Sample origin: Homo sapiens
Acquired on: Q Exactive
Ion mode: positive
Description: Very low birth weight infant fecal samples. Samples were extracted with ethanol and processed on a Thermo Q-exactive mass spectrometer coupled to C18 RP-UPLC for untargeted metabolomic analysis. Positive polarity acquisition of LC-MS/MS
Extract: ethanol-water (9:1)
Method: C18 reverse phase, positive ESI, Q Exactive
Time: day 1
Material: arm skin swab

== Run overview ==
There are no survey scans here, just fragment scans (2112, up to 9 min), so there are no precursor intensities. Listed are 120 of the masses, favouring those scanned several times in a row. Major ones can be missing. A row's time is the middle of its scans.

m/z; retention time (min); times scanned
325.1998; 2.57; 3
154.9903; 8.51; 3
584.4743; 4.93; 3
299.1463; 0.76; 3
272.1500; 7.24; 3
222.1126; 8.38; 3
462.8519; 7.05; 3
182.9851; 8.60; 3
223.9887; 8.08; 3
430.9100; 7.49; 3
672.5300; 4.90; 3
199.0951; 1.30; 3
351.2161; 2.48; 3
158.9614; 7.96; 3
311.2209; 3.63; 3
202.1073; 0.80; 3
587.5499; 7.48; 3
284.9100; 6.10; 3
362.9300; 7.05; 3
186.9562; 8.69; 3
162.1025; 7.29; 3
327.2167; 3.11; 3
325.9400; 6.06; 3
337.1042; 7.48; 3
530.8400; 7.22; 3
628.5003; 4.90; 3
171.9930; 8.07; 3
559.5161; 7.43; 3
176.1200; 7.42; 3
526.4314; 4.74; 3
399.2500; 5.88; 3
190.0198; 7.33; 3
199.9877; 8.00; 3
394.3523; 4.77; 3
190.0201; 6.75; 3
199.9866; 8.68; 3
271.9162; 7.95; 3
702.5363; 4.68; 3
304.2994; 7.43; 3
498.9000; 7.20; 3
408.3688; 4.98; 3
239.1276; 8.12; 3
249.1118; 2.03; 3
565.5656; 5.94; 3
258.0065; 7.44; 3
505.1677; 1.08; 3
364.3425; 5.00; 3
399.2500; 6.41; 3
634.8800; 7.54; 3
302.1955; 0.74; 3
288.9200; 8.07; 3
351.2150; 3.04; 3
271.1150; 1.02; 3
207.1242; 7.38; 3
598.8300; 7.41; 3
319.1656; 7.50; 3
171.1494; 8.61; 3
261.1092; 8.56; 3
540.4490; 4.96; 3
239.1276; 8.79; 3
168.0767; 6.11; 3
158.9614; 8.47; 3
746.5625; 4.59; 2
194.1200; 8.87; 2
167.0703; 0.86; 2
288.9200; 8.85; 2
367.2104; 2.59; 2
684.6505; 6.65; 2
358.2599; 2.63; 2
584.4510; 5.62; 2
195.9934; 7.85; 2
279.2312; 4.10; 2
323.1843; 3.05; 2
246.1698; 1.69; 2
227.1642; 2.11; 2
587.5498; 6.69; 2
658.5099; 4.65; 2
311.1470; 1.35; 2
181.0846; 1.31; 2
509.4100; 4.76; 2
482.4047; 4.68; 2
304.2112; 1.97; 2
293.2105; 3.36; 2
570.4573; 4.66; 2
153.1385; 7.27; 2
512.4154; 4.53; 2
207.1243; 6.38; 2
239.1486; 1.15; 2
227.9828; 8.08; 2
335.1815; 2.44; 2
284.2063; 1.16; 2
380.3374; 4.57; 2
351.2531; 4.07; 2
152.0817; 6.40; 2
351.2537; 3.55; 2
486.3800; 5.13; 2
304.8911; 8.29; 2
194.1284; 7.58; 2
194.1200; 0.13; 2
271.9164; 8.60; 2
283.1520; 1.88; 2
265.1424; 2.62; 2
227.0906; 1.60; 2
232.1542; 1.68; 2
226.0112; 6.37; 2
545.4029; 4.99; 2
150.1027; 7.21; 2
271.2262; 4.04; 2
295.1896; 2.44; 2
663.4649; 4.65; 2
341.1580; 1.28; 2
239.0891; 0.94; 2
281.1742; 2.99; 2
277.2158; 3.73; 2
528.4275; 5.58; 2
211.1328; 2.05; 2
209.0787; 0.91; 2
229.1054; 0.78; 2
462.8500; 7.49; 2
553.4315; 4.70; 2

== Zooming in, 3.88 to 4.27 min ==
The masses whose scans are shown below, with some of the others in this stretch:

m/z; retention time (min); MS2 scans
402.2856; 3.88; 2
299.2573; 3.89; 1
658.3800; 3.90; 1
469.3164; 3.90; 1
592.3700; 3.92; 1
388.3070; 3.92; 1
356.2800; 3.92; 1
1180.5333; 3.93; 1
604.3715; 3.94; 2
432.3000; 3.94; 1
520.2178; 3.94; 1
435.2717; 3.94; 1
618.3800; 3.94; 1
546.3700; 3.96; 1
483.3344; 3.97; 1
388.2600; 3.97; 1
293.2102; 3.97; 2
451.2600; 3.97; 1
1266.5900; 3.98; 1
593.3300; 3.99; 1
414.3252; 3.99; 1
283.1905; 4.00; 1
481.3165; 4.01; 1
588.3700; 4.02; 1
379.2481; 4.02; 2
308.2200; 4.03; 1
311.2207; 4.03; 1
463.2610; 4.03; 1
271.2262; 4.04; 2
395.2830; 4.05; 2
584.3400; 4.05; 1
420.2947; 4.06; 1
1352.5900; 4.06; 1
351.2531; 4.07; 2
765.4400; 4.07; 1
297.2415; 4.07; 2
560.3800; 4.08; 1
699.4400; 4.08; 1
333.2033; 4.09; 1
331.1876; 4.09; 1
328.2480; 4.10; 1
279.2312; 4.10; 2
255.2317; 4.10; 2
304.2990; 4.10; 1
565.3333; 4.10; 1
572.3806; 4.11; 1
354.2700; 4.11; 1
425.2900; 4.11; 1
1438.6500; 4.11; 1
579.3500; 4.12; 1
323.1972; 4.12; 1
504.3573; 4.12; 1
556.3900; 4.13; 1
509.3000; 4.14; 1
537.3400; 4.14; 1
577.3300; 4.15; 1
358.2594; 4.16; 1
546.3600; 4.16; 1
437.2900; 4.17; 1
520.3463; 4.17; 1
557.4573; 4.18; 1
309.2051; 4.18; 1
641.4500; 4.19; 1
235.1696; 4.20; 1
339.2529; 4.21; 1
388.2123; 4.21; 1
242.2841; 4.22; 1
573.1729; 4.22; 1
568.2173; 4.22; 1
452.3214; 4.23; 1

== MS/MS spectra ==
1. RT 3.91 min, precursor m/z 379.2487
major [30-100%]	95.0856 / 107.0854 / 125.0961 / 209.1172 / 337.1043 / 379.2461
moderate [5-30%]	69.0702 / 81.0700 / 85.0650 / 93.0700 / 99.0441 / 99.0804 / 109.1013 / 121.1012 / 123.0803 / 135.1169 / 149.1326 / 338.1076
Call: Likely formula C22H34O5 ([M+H]+, ion C22H35O5+). This scan alone may not settle the call.
Peak assignments: 69.0702 C5H9+ | 81.0700 C6H9+ | 85.0650 C5H9O+ | 93.0700 C7H9+ | 95.0856 C7H11+ | 99.0441 C5H7O2+ | 99.0804 C6H11O+ | 107.0854 C8H11+ | 109.1013 C8H13+ | 135.1169 C10H15+ | 149.1326 C11H17+ | 209.1172 C12H17O3+ (C10H18O2 lost) | 379.2461 C22H35O5+ (precursor)

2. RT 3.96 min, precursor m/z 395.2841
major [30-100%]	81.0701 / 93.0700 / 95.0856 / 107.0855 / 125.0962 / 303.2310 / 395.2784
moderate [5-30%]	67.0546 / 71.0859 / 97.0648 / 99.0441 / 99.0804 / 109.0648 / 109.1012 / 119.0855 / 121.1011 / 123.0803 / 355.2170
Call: Small ions: 119.0855 C9H11+, 109.1012 C8H13+, 107.0855 C8H11+, 95.0856 C7H11+, 93.0700 C7H9+, 81.0701 C6H9+, 71.0859 C5H11+, 67.0546 C5H7+. Formula: undetermined. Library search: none.

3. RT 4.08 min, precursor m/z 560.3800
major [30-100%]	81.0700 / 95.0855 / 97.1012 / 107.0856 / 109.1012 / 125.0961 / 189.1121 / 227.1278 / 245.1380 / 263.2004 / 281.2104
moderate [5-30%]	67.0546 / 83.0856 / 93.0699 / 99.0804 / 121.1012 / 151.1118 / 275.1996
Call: Tentative composition C29H54NO9+. This scan alone may not settle the call.
Peak assignments: 67.0546 C5H7+ | 81.0700 C6H9+ | 83.0856 C6H11+ | 93.0699 C7H9+ | 95.0855 C7H11+ | 97.1012 C7H13+ | 99.0804 C6H11O+ | 107.0856 C8H11+ | 109.1012 C8H13+ | 151.1118 C10H15O+ | 189.1121 C9H17O4+ | 227.1278 C12H19O4+ | 245.1380 C12H21O5+ | 263.2004 C17H27O2+ | 275.1996 C18H27O2+ | 281.2104 C17H29O3+

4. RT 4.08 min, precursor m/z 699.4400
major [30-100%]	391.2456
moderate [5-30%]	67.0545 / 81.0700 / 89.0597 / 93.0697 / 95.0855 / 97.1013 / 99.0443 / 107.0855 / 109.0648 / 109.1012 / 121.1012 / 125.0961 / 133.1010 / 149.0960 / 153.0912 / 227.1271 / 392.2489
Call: Small ions: 133.1010 C10H13+, 109.1012 C8H13+, 107.0855 C8H11+, 99.0443 C5H7O2+, 97.1013 C7H13+, 95.0855 C7H11+, 93.0697 C7H9+, 89.0597 C4H9O2+, 81.0700 C6H9+, 67.0545 C5H7+. Formula candidates: C41H64O7P+ 0.09. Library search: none.

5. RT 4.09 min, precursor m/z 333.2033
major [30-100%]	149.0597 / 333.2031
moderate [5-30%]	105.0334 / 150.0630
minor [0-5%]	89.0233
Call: Formula candidates: C18H30NaO4+ 0.27; C15H29N2O6+ 0.12. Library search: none.

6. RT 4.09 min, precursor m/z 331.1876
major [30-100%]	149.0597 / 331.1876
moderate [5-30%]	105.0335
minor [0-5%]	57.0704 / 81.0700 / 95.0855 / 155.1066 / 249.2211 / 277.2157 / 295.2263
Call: Tentative composition C18H28NaO4+. This scan alone may not settle the call.
Peak assignments: 57.0704 C4H9+ | 105.0335 C7H5O+ | 149.0597 C9H9O2+ (C9H19NaO2 lost) | 331.1876 C18H28NaO4+ (precursor)
Chance of each structure for C18H28O4 [M+Na]+: 2-(2-heptoxyethoxy)ethyl benzoate, CCCCCCCOCCOCCOC(=O)c1ccccc1 36% | other 64%

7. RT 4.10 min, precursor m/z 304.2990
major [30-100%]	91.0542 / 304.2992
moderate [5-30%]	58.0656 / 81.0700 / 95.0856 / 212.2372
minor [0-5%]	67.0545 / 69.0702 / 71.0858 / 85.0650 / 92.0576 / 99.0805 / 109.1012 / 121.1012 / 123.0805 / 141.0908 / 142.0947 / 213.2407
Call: [M]+ of C21H38N; probably Benzododecinium, CCCCCCCCCCCC[N+](C)(C)Cc1ccccc1 or a near isomer. This scan alone may not settle the call.
Peak assignments: 58.0656 C3H8N+ | 67.0545 C5H7+ | 69.0702 C5H9+ | 71.0858 C5H11+ | 81.0700 C6H9+ | 91.0542 C7H7+ | 95.0856 C7H11+ | 109.1012 C8H13+ (C13H25N lost) | 212.2372 C14H30N+ (C7H8 lost) | 304.2992 C21H38N+ (precursor)

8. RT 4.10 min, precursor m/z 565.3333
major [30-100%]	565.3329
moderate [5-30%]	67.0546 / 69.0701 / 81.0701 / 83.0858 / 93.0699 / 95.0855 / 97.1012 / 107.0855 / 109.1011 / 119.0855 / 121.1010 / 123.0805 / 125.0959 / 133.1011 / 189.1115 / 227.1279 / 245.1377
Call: Tentative composition C29H50NaO9+. Another ion of the same compound would help confirm this.
Peak assignments: 67.0546 C5H7+ | 69.0701 C5H9+ | 81.0701 C6H9+ | 83.0858 C6H11+ | 93.0699 C7H9+ | 95.0855 C7H11+ | 97.1012 C7H13+ | 107.0855 C8H11+ | 109.1011 C8H13+ | 119.0855 C9H11+ | 133.1011 C10H13+ | 189.1115 C9H17O4+ | 227.1279 C12H19O4+ | 245.1377 C12H21O5+ | 565.3329 C29H50NaO9+ (precursor)

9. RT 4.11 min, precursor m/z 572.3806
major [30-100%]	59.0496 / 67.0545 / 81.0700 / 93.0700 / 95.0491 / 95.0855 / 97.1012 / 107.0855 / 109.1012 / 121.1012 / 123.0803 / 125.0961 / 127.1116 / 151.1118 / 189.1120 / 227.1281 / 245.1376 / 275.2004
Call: Tentative composition C30H54NO9+. Another ion of the same compound would help confirm this.
Peak assignments: 59.0496 C3H7O+ | 67.0545 C5H7+ | 81.0700 C6H9+ | 93.0700 C7H9+ | 95.0491 C6H7O+ | 95.0855 C7H11+ | 97.1012 C7H13+ | 107.0855 C8H11+ | 109.1012 C8H13+ | 127.1116 C8H15O+ | 151.1118 C10H15O+ | 189.1120 C9H17O4+ | 227.1281 C12H19O4+ | 245.1376 C12H21O5+ | 275.2004 C18H27O2+

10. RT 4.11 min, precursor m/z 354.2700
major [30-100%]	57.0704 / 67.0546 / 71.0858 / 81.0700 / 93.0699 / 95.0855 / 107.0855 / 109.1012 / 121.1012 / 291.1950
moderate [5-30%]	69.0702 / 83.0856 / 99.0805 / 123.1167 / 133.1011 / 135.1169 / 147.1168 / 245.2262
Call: Tentative composition C21H37O4+. The selected precursor is its M+1 isotope peak.

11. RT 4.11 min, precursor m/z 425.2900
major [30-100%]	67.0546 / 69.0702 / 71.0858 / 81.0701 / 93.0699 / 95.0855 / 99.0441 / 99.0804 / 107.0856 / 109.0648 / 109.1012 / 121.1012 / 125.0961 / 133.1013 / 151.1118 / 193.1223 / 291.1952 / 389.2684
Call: Composition C24H41O6+; not identified further.
Peak assignments: 67.0546 C5H7+ | 69.0702 C5H9+ | 71.0858 C5H11+ | 81.0701 C6H9+ | 93.0699 C7H9+ | 95.0855 C7H11+ | 99.0441 C5H7O2+ | 99.0804 C6H11O+ | 107.0856 C8H11+ | 109.0648 C7H9O+ | 109.1012 C8H13+ | 133.1013 C10H13+ | 151.1118 C10H15O+ | 193.1223 C12H17O2+ | 291.1952 C18H27O3+ (C6H14O3 lost) | 389.2684 C24H37O4+ (2 H2O lost)

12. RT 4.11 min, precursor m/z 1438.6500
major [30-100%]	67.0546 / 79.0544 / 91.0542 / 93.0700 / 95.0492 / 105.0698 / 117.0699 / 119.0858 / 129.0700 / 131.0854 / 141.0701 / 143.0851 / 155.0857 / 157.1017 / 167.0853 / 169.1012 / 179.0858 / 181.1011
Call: Small ions: 169.1012 C13H13+, 157.1017 C12H13+, 155.0857 C12H11+, 143.0851 C11H11+, 141.0701 C11H9+, 131.0854 C10H11+, 129.0700 C10H9+, 119.0858 C9H11+, 117.0699 C9H9+, 105.0698 C8H9+, 93.0700 C7H9+, 91.0542 C7H7+, 79.0544 C6H7+, 67.0546 C5H7+. Often a marker: 91.0542 (benzyl or tropylium); isomers are possible. Formula: undetermined. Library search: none.

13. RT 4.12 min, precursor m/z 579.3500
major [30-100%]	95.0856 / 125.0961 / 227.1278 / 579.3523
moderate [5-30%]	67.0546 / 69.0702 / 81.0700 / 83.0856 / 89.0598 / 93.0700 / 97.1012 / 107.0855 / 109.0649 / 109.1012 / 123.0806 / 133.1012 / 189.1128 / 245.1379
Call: Tentative composition C30H52NaO9+. Another ion of the same compound would help confirm this.
Peak assignments: 67.0546 C5H7+ | 69.0702 C5H9+ | 81.0700 C6H9+ | 83.0856 C6H11+ | 89.0598 C4H9O2+ | 93.0700 C7H9+ | 95.0856 C7H11+ | 97.1012 C7H13+ | 107.0855 C8H11+ | 109.0649 C7H9O+ | 109.1012 C8H13+ | 133.1012 C10H13+ | 189.1128 C9H17O4+ | 227.1278 C12H19O4+ | 245.1379 C12H21O5+ | 579.3523 C30H52NaO9+ (precursor)

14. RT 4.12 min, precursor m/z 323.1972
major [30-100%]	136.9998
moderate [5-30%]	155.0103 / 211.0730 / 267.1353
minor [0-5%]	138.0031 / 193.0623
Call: [M+H]+ of C15H31O5P, probably butyl 3-dibutoxyphosphorylpropanoate, CCCCOC(=O)CCP(=O)(OCCCC)OCCCC.
Peak assignments: 136.9998 C3H6O4P+ (C12H26O lost) | 155.0103 C3H8O5P+ (C12H24 lost) | 193.0623 C7H14O4P+ (C8H18O lost) | 211.0730 C7H16O5P+ (C8H16 lost) | 267.1353 C11H24O5P+ (C4H8 lost)
Chance of each structure for C15H31O5P [M+H]+: butyl 3-dibutoxyphosphorylpropanoate, CCCCOC(=O)CCP(=O)(OCCCC)OCCCC 73% | other 27%

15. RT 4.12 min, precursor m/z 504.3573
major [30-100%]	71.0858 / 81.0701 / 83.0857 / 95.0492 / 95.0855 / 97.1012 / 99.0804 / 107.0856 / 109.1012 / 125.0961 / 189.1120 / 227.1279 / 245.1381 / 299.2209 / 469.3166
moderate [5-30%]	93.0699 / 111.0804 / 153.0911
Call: Small ions: 109.1012 C8H13+, 107.0856 C8H11+, 97.1012 C7H13+, 95.0855 C7H11+, 93.0699 C7H9+, 83.0857 C6H11+, 81.0701 C6H9+, 71.0858 C5H11+. Formula: undetermined. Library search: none.

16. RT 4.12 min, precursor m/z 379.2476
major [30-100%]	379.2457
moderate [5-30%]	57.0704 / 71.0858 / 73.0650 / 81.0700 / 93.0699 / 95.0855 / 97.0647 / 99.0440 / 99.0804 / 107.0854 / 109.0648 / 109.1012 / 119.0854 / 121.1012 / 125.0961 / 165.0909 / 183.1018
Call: Tentative composition C22H35O5+. This scan alone may not settle the call.
Peak assignments: 57.0704 C4H9+ | 71.0858 C5H11+ | 73.0650 C4H9O+ | 81.0700 C6H9+ | 93.0699 C7H9+ | 95.0855 C7H11+ | 97.0647 C6H9O+ | 99.0440 C5H7O2+ | 99.0804 C6H11O+ | 107.0854 C8H11+ | 109.0648 C7H9O+ | 109.1012 C8H13+ | 119.0854 C9H11+ | 165.0909 C10H13O2+ | 183.1018 C10H15O3+ (C12H20O2 lost) | 379.2457 C22H35O5+ (precursor)

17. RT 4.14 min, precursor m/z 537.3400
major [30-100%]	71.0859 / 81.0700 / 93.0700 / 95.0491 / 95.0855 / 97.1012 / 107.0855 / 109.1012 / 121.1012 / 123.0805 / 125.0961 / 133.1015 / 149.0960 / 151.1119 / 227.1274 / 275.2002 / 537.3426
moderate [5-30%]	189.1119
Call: Tentative composition C30H49O8+. This scan alone may not settle the call.
Peak assignments: 71.0859 C5H11+ | 81.0700 C6H9+ | 93.0700 C7H9+ | 95.0491 C6H7O+ | 95.0855 C7H11+ | 97.1012 C7H13+ | 107.0855 C8H11+ | 109.1012 C8H13+ | 133.1015 C10H13+ | 149.0960 C10H13O+ | 151.1119 C10H15O+ | 189.1119 C9H17O4+ | 227.1274 C12H19O4+ | 275.2002 C18H27O2+ | 537.3426 C30H49O8+ (precursor)

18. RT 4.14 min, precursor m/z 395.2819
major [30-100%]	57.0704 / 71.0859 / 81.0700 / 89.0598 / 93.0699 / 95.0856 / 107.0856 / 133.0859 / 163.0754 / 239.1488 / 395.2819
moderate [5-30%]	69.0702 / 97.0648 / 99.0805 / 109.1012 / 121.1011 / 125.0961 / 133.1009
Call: Small ions: 133.1009 C10H13+, 109.1012 C8H13+, 107.0856 C8H11+, 95.0856 C7H11+, 93.0699 C7H9+, 89.0598 C4H9O2+, 81.0700 C6H9+, 71.0859 C5H11+, 69.0702 C5H9+, 57.0704 C4H9+. Often a marker: 89.0598 (polyethylene glycol unit); isomers are possible. Formula: undetermined. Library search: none.

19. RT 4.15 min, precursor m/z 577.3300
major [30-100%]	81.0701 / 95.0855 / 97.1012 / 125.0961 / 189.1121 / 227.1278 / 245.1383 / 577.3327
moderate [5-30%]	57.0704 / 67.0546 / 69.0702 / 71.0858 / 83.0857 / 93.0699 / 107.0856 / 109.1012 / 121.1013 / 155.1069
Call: Small ions: 155.1069 C9H15O2+, 109.1012 C8H13+, 107.0856 C8H11+, 97.1012 C7H13+, 95.0855 C7H11+, 93.0699 C7H9+, 83.0857 C6H11+, 81.0701 C6H9+, 71.0858 C5H11+, 69.0702 C5H9+, 67.0546 C5H7+, 57.0704 C4H9+. Formula candidates: C32H50O7P+ 0.19. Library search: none.

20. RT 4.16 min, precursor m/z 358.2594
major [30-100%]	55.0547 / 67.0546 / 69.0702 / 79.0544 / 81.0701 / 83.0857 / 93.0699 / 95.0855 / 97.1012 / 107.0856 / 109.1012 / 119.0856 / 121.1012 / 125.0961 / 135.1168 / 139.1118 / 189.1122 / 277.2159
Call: Tentative composition C19H36NO5+.
Peak assignments: 55.0547 C4H7+ | 67.0546 C5H7+ | 69.0702 C5H9+ | 79.0544 C6H7+ | 81.0701 C6H9+ | 83.0857 C6H11+ | 93.0699 C7H9+ | 95.0855 C7H11+ | 97.1012 C7H13+ | 107.0856 C8H11+ | 109.1012 C8H13+ | 119.0856 C9H11+ | 135.1168 C10H15+ | 139.1118 C9H15O+ | 189.1122 C9H17O4+ (C10H19NO lost) | 277.2159 C18H29O2+

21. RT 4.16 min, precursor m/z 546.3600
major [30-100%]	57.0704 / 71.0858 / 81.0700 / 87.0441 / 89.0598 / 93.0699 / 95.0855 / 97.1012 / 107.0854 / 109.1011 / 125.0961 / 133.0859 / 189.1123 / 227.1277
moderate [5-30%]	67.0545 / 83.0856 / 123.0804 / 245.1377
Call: Small ions: 109.1011 C8H13+, 107.0854 C8H11+, 97.1012 C7H13+, 95.0855 C7H11+, 93.0699 C7H9+, 89.0598 C4H9O2+, 87.0441 C4H7O2+, 83.0856 C6H11+, 81.0700 C6H9+, 71.0858 C5H11+, 67.0545 C5H7+, 57.0704 C4H9+. Often a marker: 89.0598 (polyethylene glycol unit); isomers are possible. Formula: undetermined. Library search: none.

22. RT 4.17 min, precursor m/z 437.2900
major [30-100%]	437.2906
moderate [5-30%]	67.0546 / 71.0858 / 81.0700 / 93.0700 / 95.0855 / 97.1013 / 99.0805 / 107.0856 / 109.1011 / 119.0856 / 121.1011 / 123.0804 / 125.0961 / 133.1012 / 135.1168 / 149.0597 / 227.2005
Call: Tentative composition C25H41O6+.
Peak assignments: 67.0546 C5H7+ | 71.0858 C5H11+ | 81.0700 C6H9+ | 93.0700 C7H9+ | 95.0855 C7H11+ | 97.1013 C7H13+ | 99.0805 C6H11O+ | 107.0856 C8H11+ | 109.1011 C8H13+ | 119.0856 C9H11+ | 133.1012 C10H13+ | 135.1168 C10H15+ | 149.0597 C9H9O2+ | 227.2005 C14H27O2+ | 437.2906 C25H41O6+ (precursor)

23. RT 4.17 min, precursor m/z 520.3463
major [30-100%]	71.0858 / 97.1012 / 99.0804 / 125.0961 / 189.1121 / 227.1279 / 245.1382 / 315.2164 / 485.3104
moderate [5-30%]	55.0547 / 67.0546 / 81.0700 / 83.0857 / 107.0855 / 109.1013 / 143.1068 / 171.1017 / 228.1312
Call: Likely formula C26H46O9 ([M+NH4]+, ion C26H50NO9+).
Peak assignments: 55.0547 C4H7+ | 67.0546 C5H7+ | 71.0858 C5H11+ | 81.0700 C6H9+ | 83.0857 C6H11+ | 97.1012 C7H13+ | 99.0804 C6H11O+ | 107.0855 C8H11+ | 109.1013 C8H13+ | 143.1068 C8H15O2+ | 171.1017 C9H15O3+ | 189.1121 C9H17O4+ | 227.1279 C12H19O4+ | 245.1382 C12H21O5+ | 315.2164 C17H31O5+ | 485.3104 C26H45O8+ (H2O + NH3 lost)

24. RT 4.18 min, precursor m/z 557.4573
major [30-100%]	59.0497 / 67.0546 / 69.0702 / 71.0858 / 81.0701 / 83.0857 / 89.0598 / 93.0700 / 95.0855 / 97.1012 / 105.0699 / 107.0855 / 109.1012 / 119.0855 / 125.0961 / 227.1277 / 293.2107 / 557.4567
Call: Composition C36H61O4+; not identified further. This scan alone may not settle the call.
Peak assignments: 59.0497 C3H7O+ | 67.0546 C5H7+ | 69.0702 C5H9+ | 71.0858 C5H11+ | 81.0701 C6H9+ | 83.0857 C6H11+ | 93.0700 C7H9+ | 95.0855 C7H11+ | 97.1012 C7H13+ | 105.0699 C8H9+ | 107.0855 C8H11+ | 109.1012 C8H13+ | 119.0855 C9H11+ | 227.1277 C12H19O4+ | 293.2107 C18H29O3+ | 557.4567 C36H61O4+ (precursor)

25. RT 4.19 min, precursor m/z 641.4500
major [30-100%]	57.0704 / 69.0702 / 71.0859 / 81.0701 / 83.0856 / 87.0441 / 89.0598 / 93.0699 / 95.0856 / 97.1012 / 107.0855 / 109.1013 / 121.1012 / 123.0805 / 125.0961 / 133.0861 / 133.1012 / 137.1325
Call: Small ions: 137.1325 C10H17+, 133.1012 C10H13+, 133.0861 C6H13O3+, 109.1013 C8H13+, 107.0855 C8H11+, 97.1012 C7H13+, 95.0856 C7H11+, 93.0699 C7H9+, 89.0598 C4H9O2+, 87.0441 C4H7O2+, 83.0856 C6H11+, 81.0701 C6H9+, 71.0859 C5H11+, 69.0702 C5H9+, 57.0704 C4H9+. Often a marker: 133.0861 (polyethylene glycol unit), 89.0598 (polyethylene glycol unit); isomers are possible. Formula candidates: C32H65O12+ 0.17. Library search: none.

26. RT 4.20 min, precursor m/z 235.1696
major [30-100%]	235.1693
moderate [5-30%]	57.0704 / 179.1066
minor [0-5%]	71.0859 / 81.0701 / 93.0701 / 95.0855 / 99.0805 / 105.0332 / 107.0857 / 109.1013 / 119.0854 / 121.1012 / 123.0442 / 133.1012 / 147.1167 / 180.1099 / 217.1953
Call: [M+H]+ of C15H22O2, probably 3,5-Ditert-butyl-4-hydroxybenzaldehyde, CC(C)(C)c1cc(C=O)cc(C(C)(C)C)c1O.
Peak assignments: 57.0704 C4H9+ (*C(C)(C)C) | 71.0859 C5H11+ (C10H12O2 lost) | 81.0701 C6H9+ (C9H14O2 lost) | 93.0701 C7H9+ (C8H14O2 lost) | 95.0855 C7H11+ (C8H12O2 lost) | 99.0805 C6H11O+ (C9H12O lost) | 105.0332 C7H5O+ benzoyl | 107.0857 C8H11+ (C7H12O2 lost) | 109.1013 C8H13+ (C7H10O2 lost) | 119.0854 C9H11+ (C6H12O2 lost) | 123.0442 C7H7O2+ (C8H16 lost) | 133.1012 C10H13+ (C5H10O2 lost) | 147.1167 C11H15+ (C4H8O2 lost) | 179.1066 C11H15O2+ (*c1cc(C=O)cc(C(C)(C)C)c1O) | 235.1693 C15H23O2+ (precursor)
Chance of each structure for C15H22O2 [M+H]+: 3,5-Ditert-butyl-4-hydroxybenzaldehyde, CC(C)(C)c1cc(C=O)cc(C(C)(C)C)c1O 84% | 3,5-Di-tert-butylsalicylaldehyde, CC(C)(C)c1cc(C=O)c(O)c(C(C)(C)C)c1 6% | other 10%

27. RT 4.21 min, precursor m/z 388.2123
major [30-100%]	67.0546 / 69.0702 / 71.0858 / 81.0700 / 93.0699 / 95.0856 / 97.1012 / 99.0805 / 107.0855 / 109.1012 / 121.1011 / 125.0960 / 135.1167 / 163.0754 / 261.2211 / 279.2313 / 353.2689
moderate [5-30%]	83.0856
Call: Tentative composition C22H30NO5+. This scan alone may not settle the call.
Peak assignments: 67.0546 C5H7+ | 69.0702 C5H9+ | 71.0858 C5H11+ | 81.0700 C6H9+ | 83.0856 C6H11+ | 93.0699 C7H9+ | 95.0856 C7H11+ | 97.1012 C7H13+ | 99.0805 C6H11O+ | 107.0855 C8H11+ | 109.1012 C8H13+ | 135.1167 C10H15+ | 163.0754 C10H11O2+

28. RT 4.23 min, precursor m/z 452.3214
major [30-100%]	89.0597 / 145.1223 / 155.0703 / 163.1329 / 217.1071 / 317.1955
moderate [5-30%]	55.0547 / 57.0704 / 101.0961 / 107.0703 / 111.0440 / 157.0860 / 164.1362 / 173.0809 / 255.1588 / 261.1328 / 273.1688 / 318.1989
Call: [M+NH4]+ of C22H42O8, probably Bis[2-(2-butoxyethoxy)ethyl] hexandioate, CCCCOCCOCCOC(=O)CCCCC(=O)OCCOCCOCCCC.
Peak assignments: 55.0547 C4H7+ | 57.0704 C4H9+ (*CCCC) | 89.0597 C4H9O2+ | 101.0961 C6H13O+ (*CCOCCCC) | 107.0703 C4H11O3+ | 111.0440 C6H7O2+ | 145.1223 C8H17O2+ (*CCOCCOCCCC) | 155.0703 C8H11O3+ | 157.0860 C8H13O3+ | 163.1329 C8H19O3+ (*OCCOCCOCCCC) | 173.0809 C8H13O4+ | 217.1071 C10H17O5+
Chance of each structure for C22H42O8 [M+NH4]+: Bis[2-(2-butoxyethoxy)ethyl] hexandioate, CCCCOCCOCCOC(=O)CCCCC(=O)OCCOCCOCCCC 70% | bis[2-(2-butoxyethoxy)ethyl] 2-propylpropanedioate, CCCCOCCOCCOC(=O)C(CCC)C(=O)OCCOCCOCCCC 3% | other 27%

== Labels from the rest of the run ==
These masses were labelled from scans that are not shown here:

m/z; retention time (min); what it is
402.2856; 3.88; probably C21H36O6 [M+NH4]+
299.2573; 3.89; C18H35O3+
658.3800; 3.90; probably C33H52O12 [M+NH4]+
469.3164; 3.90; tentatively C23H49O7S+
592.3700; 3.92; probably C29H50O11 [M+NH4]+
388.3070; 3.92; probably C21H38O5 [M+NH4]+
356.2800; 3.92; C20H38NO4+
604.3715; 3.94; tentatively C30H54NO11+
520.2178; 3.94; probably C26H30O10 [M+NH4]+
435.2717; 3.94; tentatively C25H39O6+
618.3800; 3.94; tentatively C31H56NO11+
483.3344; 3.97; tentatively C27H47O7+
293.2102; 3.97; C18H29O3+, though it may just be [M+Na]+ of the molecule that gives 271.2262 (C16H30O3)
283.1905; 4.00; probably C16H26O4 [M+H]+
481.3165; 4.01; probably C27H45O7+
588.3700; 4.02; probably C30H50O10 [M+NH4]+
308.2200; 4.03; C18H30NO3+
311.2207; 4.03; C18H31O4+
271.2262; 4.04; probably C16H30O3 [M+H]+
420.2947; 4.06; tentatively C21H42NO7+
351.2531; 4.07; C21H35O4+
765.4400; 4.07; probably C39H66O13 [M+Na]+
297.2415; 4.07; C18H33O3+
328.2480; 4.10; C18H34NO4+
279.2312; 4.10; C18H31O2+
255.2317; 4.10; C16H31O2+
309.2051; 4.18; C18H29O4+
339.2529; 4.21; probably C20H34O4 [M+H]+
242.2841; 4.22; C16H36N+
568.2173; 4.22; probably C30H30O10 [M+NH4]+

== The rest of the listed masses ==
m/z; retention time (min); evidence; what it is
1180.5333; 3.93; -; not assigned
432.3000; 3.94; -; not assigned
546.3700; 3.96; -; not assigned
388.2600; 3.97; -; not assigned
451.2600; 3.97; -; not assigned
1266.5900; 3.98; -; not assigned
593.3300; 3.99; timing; probably [M+Na]+ of the molecule that gives 588.3700 (C30H50O10)
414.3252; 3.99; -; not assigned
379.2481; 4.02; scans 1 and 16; probably C22H34O5 [M+H]+
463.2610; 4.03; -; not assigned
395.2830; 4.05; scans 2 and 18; not assigned
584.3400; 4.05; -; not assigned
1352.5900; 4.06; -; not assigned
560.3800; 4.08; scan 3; tentatively C29H54NO9+
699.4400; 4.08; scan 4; not assigned
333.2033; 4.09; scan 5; not assigned
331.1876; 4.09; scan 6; tentatively C18H28NaO4+
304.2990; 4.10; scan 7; likely Benzododecinium or an isomer, C21H38N [M]+, usually a lab contaminant
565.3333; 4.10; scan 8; tentatively C29H50NaO9+
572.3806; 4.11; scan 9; tentatively C30H54NO9+
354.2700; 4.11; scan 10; perhaps an isotope peak of C21H37O4+
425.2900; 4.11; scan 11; C24H41O6+
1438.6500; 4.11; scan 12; not assigned
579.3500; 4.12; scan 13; tentatively C30H52NaO9+
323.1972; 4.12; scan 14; likely butyl 3-dibutoxyphosphorylpropanoate, C15H31O5P [M+H]+, usually a lab contaminant
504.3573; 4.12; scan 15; not assigned
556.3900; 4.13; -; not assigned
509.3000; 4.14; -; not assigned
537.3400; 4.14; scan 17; tentatively C30H49O8+
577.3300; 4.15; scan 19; not assigned
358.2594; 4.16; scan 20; tentatively C19H36NO5+
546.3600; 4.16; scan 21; not assigned
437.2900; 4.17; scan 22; tentatively C25H41O6+
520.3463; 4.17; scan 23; probably C26H46O9 [M+NH4]+
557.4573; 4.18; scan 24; probably C36H61O4+
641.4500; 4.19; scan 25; not assigned
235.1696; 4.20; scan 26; likely 3,5-Ditert-butyl-4-hydroxybenzaldehyde, C15H22O2 [M+H]+, usually a lab contaminant
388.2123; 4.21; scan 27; tentatively C22H30NO5+
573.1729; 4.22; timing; probably [M+Na]+ of the molecule that gives 568.2173 (C30H30O10)
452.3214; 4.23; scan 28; likely Bis[2-(2-butoxyethoxy)ethyl] hexandioate, C22H42O8 [M+NH4]+, usually a lab contaminant

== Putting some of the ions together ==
- At 4.02 min, 2 masses probably come from one molecule, C30H50O10: 588.3700 [M+NH4]+ and 593.3300 [M+Na]+.
- At 4.22 min, 2 masses probably come from one molecule, C30H30O10: 568.2173 [M+NH4]+ and 573.1729 [M+Na]+.